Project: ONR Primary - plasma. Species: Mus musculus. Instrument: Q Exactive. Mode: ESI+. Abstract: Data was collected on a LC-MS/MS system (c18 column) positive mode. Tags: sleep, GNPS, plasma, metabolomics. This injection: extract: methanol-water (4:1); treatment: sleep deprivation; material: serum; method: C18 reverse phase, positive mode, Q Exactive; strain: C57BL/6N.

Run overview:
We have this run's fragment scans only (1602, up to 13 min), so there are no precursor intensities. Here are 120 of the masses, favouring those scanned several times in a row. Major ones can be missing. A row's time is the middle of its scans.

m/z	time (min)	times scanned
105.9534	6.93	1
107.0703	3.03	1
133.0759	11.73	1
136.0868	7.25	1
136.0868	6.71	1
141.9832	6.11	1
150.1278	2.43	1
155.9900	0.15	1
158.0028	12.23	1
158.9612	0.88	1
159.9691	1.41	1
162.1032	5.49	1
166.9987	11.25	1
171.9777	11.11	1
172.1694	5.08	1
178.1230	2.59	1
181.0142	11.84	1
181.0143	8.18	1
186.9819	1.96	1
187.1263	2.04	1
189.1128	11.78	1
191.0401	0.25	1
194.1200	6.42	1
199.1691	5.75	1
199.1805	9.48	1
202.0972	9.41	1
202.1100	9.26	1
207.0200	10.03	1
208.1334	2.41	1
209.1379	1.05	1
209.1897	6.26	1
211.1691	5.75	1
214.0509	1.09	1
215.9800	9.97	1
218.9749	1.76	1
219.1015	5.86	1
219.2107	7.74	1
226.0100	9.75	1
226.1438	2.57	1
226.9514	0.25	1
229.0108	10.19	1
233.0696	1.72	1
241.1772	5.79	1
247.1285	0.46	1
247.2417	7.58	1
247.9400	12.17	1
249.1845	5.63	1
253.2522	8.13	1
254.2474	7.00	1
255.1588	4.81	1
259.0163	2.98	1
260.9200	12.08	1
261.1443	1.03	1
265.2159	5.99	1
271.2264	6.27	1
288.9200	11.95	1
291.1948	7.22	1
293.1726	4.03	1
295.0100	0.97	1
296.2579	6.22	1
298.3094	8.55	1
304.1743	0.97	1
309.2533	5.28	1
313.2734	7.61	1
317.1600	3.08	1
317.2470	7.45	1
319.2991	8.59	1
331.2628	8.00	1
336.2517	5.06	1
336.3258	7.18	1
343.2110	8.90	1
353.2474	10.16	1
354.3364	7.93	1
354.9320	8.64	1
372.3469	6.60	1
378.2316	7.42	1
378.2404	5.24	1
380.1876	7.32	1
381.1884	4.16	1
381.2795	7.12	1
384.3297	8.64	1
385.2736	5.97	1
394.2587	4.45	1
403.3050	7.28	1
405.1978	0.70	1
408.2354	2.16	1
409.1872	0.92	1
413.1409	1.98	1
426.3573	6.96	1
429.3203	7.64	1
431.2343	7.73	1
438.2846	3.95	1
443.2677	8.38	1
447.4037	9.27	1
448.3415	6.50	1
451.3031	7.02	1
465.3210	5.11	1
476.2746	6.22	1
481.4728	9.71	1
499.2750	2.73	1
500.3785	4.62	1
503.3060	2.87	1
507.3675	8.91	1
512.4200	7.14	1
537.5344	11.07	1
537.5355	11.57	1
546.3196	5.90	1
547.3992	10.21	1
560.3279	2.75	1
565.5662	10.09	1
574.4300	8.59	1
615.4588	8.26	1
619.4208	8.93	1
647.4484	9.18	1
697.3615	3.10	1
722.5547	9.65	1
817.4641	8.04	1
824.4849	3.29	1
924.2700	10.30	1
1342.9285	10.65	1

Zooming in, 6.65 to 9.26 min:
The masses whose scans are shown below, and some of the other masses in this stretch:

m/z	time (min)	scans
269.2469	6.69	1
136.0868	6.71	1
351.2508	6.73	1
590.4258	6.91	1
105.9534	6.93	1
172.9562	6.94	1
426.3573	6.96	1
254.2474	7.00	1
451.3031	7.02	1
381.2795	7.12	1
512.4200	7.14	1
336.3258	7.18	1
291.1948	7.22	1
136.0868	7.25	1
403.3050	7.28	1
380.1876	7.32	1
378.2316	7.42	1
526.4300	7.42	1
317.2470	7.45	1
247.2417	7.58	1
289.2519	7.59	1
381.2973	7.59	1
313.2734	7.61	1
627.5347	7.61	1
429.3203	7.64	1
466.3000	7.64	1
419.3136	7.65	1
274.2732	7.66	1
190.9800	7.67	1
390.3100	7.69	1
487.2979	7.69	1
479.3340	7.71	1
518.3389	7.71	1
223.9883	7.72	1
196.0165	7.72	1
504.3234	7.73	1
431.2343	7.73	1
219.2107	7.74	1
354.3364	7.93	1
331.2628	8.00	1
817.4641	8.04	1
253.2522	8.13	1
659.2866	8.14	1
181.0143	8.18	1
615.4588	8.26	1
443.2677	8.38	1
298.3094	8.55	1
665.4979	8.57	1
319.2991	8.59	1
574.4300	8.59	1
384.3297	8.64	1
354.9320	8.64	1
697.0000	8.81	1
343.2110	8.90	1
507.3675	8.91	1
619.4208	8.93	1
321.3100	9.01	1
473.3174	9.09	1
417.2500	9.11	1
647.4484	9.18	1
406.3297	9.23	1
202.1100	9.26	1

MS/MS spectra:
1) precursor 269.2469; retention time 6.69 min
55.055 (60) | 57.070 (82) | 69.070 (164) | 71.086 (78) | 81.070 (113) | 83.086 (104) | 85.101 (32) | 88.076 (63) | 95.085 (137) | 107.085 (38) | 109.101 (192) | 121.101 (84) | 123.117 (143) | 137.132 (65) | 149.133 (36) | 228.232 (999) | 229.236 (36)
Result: Ion formula C17H33O2+; adduct and structure open. Much of the strong signal is not assigned to this ion.

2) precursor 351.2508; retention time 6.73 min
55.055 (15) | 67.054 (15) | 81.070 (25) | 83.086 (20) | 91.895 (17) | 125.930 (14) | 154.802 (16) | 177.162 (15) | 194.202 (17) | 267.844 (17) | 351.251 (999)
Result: Ion formula C19H36NaO4+; adduct and structure open. Another ion of the same compound would help confirm this. Confidence 0.96.
Annotated peaks: 55.055 C4H7+ | 67.054 C5H7+ | 81.070 C6H9+ | 83.086 C6H11+ | 351.251 C19H36NaO4+ (precursor)

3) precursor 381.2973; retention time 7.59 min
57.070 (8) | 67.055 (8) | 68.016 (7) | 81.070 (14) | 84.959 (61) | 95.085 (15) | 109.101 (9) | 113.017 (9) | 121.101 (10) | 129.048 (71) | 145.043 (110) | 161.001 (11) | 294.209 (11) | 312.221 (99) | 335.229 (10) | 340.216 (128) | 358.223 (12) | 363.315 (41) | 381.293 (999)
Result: Small ions: 121.101 C9H13+, 109.101 C8H13+, 95.085 C7H11+, 81.070 C6H9+, 67.055 C5H7+, 57.070 C4H9+.

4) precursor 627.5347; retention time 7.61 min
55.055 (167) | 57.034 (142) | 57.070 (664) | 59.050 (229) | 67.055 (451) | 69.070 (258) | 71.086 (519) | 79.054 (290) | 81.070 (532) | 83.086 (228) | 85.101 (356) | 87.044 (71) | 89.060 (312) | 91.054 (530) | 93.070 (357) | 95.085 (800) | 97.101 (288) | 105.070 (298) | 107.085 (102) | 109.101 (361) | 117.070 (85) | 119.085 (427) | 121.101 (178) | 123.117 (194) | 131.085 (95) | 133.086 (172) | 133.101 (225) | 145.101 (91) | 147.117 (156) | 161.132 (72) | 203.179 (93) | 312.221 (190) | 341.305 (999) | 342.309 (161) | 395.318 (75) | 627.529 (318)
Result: Best ion formula, uncertain: C41H71O4+. Confidence 0.51.
Annotated peaks: 55.055 C4H7+ | 57.034 C3H5O+ | 57.070 C4H9+ | 59.050 C3H7O+ | 67.055 C5H7+ | 69.070 C5H9+ | 71.086 C5H11+ | 79.054 C6H7+ | 81.070 C6H9+ | 83.086 C6H11+ | 85.101 C6H13+ | 87.044 C4H7O2+ | 91.054 C7H7+ | 93.070 C7H9+ | 95.085 C7H11+ | 97.101 C7H13+ | 105.070 C8H9+ | 107.085 C8H11+ | 109.101 C8H13+ | 117.070 C9H9+ | 119.085 C9H11+ | 121.101 C9H13+ | 123.117 C9H15+ | 131.085 C10H11+ | 133.101 C10H13+ | 145.101 C11H13+ | 147.117 C11H15+ | 161.132 C12H17+ | 203.179 C15H23+ | 341.305 C21H41O3+ | 627.529 C41H71O4+ (precursor)

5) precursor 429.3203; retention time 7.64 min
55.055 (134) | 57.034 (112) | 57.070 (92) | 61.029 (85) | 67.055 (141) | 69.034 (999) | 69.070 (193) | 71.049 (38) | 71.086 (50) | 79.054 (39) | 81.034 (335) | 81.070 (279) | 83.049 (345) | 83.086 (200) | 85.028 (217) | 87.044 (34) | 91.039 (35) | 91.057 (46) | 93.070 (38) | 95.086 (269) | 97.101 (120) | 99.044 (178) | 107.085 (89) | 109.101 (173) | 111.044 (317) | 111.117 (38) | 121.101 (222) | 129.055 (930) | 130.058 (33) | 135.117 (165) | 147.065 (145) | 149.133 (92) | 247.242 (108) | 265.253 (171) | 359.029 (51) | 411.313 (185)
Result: Tentatively Sorbitan monooleate, CCCCCCCCC=CCCCCCCCC(=O)OCC(O)C1OCC(O)C1O or a related isomer (C24H44O6, [M+H]+). Confidence 0.52.
Structure candidates for C24H44O6 [M+H]+, most likely first: Sorbitan monooleate, CCCCCCCCC=CCCCCCCCC(=O)OCC(O)C1OCC(O)C1O: 50% | CCCCCCCCC=CCCCCCCCC(=O)OC(CO)C1OCC(O)C1O: 5% | something else: 45%
Annotated peaks: 55.055 C4H7+ | 57.034 C3H5O+ | 57.070 C4H9+ | 61.029 C2H5O2+ | 67.055 C5H7+ | 69.034 C4H5O+ | 69.070 C5H9+ | 71.086 C5H11+ | 81.034 C5H5O+ | 81.070 C6H9+ | 83.049 C5H7O+ | 83.086 C6H11+ | 85.028 C4H5O2+ | 95.086 C7H11+ | 97.101 C7H13+ | 99.044 C5H7O2+ | 107.085 C8H11+ | 109.101 C8H13+ | 111.044 C6H7O2+ | 121.101 C9H13+ | 129.055 C6H9O3+ | 135.117 C10H15+ | 147.065 C6H11O4+ | 149.133 C11H17+ | 247.242 C18H31+ | 265.253 C18H33O+

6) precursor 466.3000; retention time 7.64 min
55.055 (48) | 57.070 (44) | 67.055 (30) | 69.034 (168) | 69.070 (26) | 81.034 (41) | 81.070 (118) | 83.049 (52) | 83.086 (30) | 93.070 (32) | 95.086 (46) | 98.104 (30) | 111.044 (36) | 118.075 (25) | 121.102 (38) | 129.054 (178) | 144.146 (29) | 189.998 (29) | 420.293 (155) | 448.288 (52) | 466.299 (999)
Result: Small ions: 129.054 C6H9O3+, 121.102 C9H13+, 111.044 C6H7O2+, 95.086 C7H11+, 93.070 C7H9+, 83.086 C6H11+, 83.049 C5H7O+, 81.070 C6H9+, 81.034 C5H5O+, 69.070 C5H9+, 69.034 C4H5O+, 67.055 C5H7+, 57.070 C4H9+, 55.055 C4H7+. Tentative formulas, best first: C26H44NO4S+, score 0.13.

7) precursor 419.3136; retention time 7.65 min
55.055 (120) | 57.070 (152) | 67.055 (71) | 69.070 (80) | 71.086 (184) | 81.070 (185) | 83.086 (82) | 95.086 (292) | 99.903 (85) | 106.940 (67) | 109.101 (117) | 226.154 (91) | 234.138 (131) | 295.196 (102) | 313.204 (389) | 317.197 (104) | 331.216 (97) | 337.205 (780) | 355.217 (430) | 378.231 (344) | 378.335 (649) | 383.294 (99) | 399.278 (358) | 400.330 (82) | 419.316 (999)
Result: Small ions: 109.101 C8H13+, 95.086 C7H11+, 83.086 C6H11+, 81.070 C6H9+, 71.086 C5H11+, 69.070 C5H9+, 67.055 C5H7+, 57.070 C4H9+, 55.055 C4H7+.

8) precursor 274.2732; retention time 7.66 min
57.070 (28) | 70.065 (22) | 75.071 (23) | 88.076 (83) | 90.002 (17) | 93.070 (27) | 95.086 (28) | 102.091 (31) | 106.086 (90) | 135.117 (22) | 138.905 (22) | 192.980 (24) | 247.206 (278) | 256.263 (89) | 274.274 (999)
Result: Ion formula C16H36NO2+; adduct and structure open. Confidence 0.98. Class: Fatty Acyls.
Annotated peaks: 57.070 C4H9+ | 93.070 C7H9+ | 95.086 C7H11+ | 135.117 C10H15+ | 256.263 C16H34NO+ (H2O lost) | 274.274 C16H36NO2+ (precursor)

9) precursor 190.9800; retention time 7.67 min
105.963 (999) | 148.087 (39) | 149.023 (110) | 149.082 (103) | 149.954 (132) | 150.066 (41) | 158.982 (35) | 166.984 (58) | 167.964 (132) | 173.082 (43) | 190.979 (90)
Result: Reads as inorganic or metal-containing ion. Confidence 0.80.

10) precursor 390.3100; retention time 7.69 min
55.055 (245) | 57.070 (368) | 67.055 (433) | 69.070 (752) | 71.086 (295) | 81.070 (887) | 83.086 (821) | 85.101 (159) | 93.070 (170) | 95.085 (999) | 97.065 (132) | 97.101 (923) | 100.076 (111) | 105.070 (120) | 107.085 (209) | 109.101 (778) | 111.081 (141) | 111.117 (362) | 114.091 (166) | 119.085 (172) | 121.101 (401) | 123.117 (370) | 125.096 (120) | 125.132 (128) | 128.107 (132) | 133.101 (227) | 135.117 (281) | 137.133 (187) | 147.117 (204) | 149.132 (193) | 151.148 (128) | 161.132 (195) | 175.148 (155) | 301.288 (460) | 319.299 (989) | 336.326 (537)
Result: Small ions: 161.132 C12H17+, 151.148 C11H19+, 149.132 C11H17+, 147.117 C11H15+, 137.133 C10H17+, 135.117 C10H15+, 133.101 C10H13+, 128.107 C7H14NO+, 125.132 C9H17+, 125.096 C8H13O+, 123.117 C9H15+, 121.101 C9H13+, 119.085 C9H11+, 114.091 C6H12NO+, 111.117 C8H15+, 111.081 C7H11O+, 109.101 C8H13+, 107.085 C8H11+, 105.070 C8H9+, 100.076 C5H10NO+, 97.101 C7H13+, 97.065 C6H9O+, 95.085 C7H11+, 93.070 C7H9+, 85.101 C6H13+, 83.086 C6H11+, 81.070 C6H9+, 71.086 C5H11+, 69.070 C5H9+, 67.055 C5H7+, 57.070 C4H9+, 55.055 C4H7+.

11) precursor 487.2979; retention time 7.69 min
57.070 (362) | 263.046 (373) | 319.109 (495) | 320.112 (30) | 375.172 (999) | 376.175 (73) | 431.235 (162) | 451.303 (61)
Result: [M+H]+ of C29H43O4P; best candidate, uncertain: CC(C)(C)c1cc2c(c(C(C)(C)C)c1)OP(=O)(O)Oc1c(cc(C(C)(C)C)cc1C(C)(C)C)C2. Confidence 0.53.
Structure candidates for C29H43O4P [M+H]+, most likely first: CC(C)(C)c1cc2c(c(C(C)(C)C)c1)OP(=O)(O)Oc1c(cc(C(C)(C)C)cc1C(C)(C)C)C2: 53% | CC(C)(C)c1ccc2c(C(C)(C)C)c1Cc1c(C(C)(C)C)ccc(c1C(C)(C)C)OP(=O)(O)O2: 4% | COP1(=O)Oc2c(cc(C(C)(C)C)cc2C(C)(C)C)-c2cc(C(C)(C)C)cc(C(C)(C)C)c2O1: 4% | CC(C)(C)c1cc2c(c(C(C)(C)C)c1)Cc1c(cc(C(C)(C)C)cc1C(C)(C)C)OP(=O)(O)O2: 4% | something else: 35%
Annotated peaks: 57.070 C4H9+ | 263.046 C13H12O4P+ | 319.109 C17H20O4P+ | 375.172 C21H28O4P+ | 431.235 C25H36O4P+ (C4H8 lost)

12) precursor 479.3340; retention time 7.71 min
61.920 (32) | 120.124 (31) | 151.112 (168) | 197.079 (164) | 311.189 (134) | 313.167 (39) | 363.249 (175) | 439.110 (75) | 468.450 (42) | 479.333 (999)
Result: Best ion formula, uncertain: C26H48NaO6+. Confidence 0.59.
Annotated peaks: 151.112 C10H15O+ | 197.079 C8H14NaO4+ | 363.249 C20H36NaO4+ | 479.333 C26H48NaO6+ (precursor)

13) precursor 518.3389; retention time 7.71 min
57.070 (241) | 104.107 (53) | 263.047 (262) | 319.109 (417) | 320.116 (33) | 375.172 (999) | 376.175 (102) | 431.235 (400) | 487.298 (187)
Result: Mass differences fit CH5N to 487.298. Small ions: 104.107 C5H14NO+, 57.070 C4H9+. Tentative formulas, best first: C30H49NO4P+, score 0.38.

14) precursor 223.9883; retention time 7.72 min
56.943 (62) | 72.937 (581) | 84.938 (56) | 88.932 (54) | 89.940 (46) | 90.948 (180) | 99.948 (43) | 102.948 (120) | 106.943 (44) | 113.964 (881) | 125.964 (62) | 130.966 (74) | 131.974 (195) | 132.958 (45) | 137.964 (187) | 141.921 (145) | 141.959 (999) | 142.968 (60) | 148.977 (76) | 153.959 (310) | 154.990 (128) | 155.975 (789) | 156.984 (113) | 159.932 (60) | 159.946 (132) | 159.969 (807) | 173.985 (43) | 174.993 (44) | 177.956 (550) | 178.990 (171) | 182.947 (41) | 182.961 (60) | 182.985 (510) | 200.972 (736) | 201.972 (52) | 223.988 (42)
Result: Reads as inorganic or metal-containing ion. Confidence 0.80.

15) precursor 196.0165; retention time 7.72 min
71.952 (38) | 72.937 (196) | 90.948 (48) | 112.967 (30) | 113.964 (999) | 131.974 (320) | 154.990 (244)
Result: Reads as inorganic or metal-containing ion. Confidence 0.80.

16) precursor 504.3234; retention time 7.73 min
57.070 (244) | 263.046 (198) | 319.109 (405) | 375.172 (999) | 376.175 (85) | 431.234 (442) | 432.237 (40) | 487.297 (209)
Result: Elutes with scan 11, and the two masses fit one molecule, C29H43O4P, as [M+H]+ there and [M+NH4]+ here. [M+NH4]+ of C29H43O4P; best candidate, uncertain: CC(C)(C)c1cc2c(c(C(C)(C)C)c1)OP(=O)(O)Oc1c(cc(C(C)(C)C)cc1C(C)(C)C)C2. Confidence 0.62.
Structure candidates for C29H43O4P [M+NH4]+, most likely first: CC(C)(C)c1cc2c(c(C(C)(C)C)c1)OP(=O)(O)Oc1c(cc(C(C)(C)C)cc1C(C)(C)C)C2: 62% | something else: 38%
Annotated peaks: 57.070 C4H9+ | 263.046 C13H12O4P+ | 319.109 C17H20O4P+ | 375.172 C21H28O4P+ | 431.234 C25H36O4P+ (C4H11N lost) | 487.297 C29H44O4P+ (NH3 lost)

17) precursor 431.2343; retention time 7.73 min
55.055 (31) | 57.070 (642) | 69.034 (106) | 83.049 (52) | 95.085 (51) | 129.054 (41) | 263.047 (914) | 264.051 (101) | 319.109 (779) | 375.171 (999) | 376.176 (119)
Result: C25H36O4P+; most likely C25H35O4P as [M+H]+. No structure assigned. Confidence 0.72.
Annotated peaks: 57.070 C4H9+ | 69.034 C4H5O+ | 83.049 C5H7O+ | 95.085 C7H11+ | 263.047 C13H12O4P+ | 319.109 C17H20O4P+ | 375.171 C21H28O4P+ (C4H8 lost)

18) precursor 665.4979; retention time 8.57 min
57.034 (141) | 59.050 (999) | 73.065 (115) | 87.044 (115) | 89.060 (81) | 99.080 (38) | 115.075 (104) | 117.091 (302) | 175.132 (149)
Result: Tentative formulas, best first: C39H69O8+, score 0.90. If right, neutral C39H68O8, [M+H]+. If C39H69O8+: peaks explained: 175.132 C9H19O3+, 117.091 C6H13O2+, 115.075 C6H11O2+, 87.044 C4H7O2+, 73.065 C4H9O+, 59.050 C3H7O+, 57.034 C3H5O+.

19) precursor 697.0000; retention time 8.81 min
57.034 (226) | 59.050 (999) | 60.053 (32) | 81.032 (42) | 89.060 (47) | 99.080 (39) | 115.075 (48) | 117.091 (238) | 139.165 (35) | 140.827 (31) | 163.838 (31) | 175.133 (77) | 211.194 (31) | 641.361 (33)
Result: Small ions: 117.091 C6H13O2+, 59.050 C3H7O+, 57.034 C3H5O+.

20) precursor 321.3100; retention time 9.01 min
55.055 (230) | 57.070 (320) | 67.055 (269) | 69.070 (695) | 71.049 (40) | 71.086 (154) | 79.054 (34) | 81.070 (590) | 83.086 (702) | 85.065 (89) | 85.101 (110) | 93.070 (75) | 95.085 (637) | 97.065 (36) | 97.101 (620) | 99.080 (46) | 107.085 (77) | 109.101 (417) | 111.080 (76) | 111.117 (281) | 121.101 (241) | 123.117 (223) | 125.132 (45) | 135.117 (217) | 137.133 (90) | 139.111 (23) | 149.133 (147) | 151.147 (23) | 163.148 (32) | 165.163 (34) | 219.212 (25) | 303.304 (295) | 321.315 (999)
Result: Small ions: 121.101 C9H13+, 111.117 C8H15+, 109.101 C8H13+, 107.085 C8H11+, 97.101 C7H13+, 97.065 C6H9O+, 95.085 C7H11+, 93.070 C7H9+, 85.101 C6H13+, 85.065 C5H9O+, 83.086 C6H11+, 81.070 C6H9+, 71.086 C5H11+, 71.049 C4H7O+, 69.070 C5H9+, 67.055 C5H7+, 57.070 C4H9+, 55.055 C4H7+.

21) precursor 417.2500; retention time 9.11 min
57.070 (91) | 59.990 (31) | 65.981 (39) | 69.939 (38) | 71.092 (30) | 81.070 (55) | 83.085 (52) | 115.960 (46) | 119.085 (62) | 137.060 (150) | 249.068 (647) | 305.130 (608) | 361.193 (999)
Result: Small ions: 119.085 C9H11+, 83.085 C6H11+, 81.070 C6H9+, 57.070 C4H9+.

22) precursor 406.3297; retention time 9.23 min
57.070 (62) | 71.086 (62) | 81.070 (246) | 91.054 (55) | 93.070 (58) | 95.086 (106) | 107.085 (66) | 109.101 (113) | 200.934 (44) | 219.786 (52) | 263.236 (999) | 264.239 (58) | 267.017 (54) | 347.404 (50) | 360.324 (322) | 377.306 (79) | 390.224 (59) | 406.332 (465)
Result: Mass differences fit CH2O2 to 360.324. Small ions: 109.101 C8H13+, 107.085 C8H11+, 95.086 C7H11+, 93.070 C7H9+, 91.054 C7H7+, 81.070 C6H9+, 71.086 C5H11+, 57.070 C4H9+.

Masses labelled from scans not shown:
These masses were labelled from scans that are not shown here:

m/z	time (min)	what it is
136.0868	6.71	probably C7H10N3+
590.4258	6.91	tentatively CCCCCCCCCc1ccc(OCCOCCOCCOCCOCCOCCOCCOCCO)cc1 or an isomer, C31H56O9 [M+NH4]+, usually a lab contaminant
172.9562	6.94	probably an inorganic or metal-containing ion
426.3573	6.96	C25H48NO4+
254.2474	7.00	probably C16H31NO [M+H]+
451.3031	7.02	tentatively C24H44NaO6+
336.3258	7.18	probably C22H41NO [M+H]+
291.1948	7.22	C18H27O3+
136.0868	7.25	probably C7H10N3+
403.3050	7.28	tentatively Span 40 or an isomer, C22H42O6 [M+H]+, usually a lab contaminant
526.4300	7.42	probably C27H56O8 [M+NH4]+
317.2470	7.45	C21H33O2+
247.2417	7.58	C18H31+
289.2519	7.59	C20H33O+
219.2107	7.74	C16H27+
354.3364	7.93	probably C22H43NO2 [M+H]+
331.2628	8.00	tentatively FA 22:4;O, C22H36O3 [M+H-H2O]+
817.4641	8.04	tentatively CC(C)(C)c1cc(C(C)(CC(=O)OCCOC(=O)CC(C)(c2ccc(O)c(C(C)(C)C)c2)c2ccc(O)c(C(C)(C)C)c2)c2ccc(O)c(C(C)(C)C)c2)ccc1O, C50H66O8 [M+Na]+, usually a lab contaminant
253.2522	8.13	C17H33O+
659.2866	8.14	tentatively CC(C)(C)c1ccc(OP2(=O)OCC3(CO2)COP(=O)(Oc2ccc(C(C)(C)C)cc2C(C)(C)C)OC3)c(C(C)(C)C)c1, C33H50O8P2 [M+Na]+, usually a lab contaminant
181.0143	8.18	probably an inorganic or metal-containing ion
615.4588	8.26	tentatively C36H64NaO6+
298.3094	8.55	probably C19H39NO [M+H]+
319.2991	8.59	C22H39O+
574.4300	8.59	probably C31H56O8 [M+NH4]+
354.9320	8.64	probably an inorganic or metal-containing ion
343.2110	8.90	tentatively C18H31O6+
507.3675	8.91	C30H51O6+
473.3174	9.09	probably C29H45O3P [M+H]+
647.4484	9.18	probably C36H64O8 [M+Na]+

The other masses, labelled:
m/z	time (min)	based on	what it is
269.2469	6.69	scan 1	probably C17H33O2+ (the spectrum may be mixed)
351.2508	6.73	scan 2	probably C19H36NaO4+
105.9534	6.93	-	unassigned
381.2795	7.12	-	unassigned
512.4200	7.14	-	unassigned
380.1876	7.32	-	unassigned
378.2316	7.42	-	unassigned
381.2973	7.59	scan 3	unassigned
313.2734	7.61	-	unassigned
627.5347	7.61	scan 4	tentatively C41H71O4+
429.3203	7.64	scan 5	tentatively Sorbitan monooleate or an isomer, C24H44O6 [M+H]+, usually a lab contaminant
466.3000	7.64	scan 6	unassigned
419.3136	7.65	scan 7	unassigned
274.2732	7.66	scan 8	C16H36NO2+
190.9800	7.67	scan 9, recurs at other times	probably an inorganic or metal-containing ion (perhaps background, or a peak's tail)
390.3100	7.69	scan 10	unassigned
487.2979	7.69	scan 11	tentatively CC(C)(C)c1cc2c(c(C(C)(C)C)c1)OP(=O)(O)Oc1c(cc(C(C)(C)C)cc1C(C)(C)C)C2, C29H43O4P [M+H]+, usually a lab contaminant
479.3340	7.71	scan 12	tentatively C26H48NaO6+
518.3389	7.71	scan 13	unassigned
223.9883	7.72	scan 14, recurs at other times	probably an inorganic or metal-containing ion (perhaps background, or a peak's tail)
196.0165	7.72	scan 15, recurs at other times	probably an inorganic or metal-containing ion (perhaps background, or a peak's tail)
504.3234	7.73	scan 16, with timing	probably [M+NH4]+ of the molecule that gives 487.2979 (C29H43O4P), usually a lab contaminant
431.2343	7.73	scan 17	probably C25H35O4P [M+H]+
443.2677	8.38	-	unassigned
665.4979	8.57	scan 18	unassigned
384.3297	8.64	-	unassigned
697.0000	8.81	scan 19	unassigned
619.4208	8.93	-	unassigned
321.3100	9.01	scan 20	unassigned
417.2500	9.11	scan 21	unassigned
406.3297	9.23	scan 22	unassigned
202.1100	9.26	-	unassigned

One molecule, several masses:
- At 7.69 min, 2 masses probably come from one molecule, tentatively CC(C)(C)c1cc2c(c(C(C)(C)C)c1)OP(=O)(O)Oc1c(cc(C(C)(C)C)cc1C(C)(C)C)C2 (C29H43O4P), usually a lab contaminant: 487.2979 [M+H]+ and 504.3234 [M+NH4]+.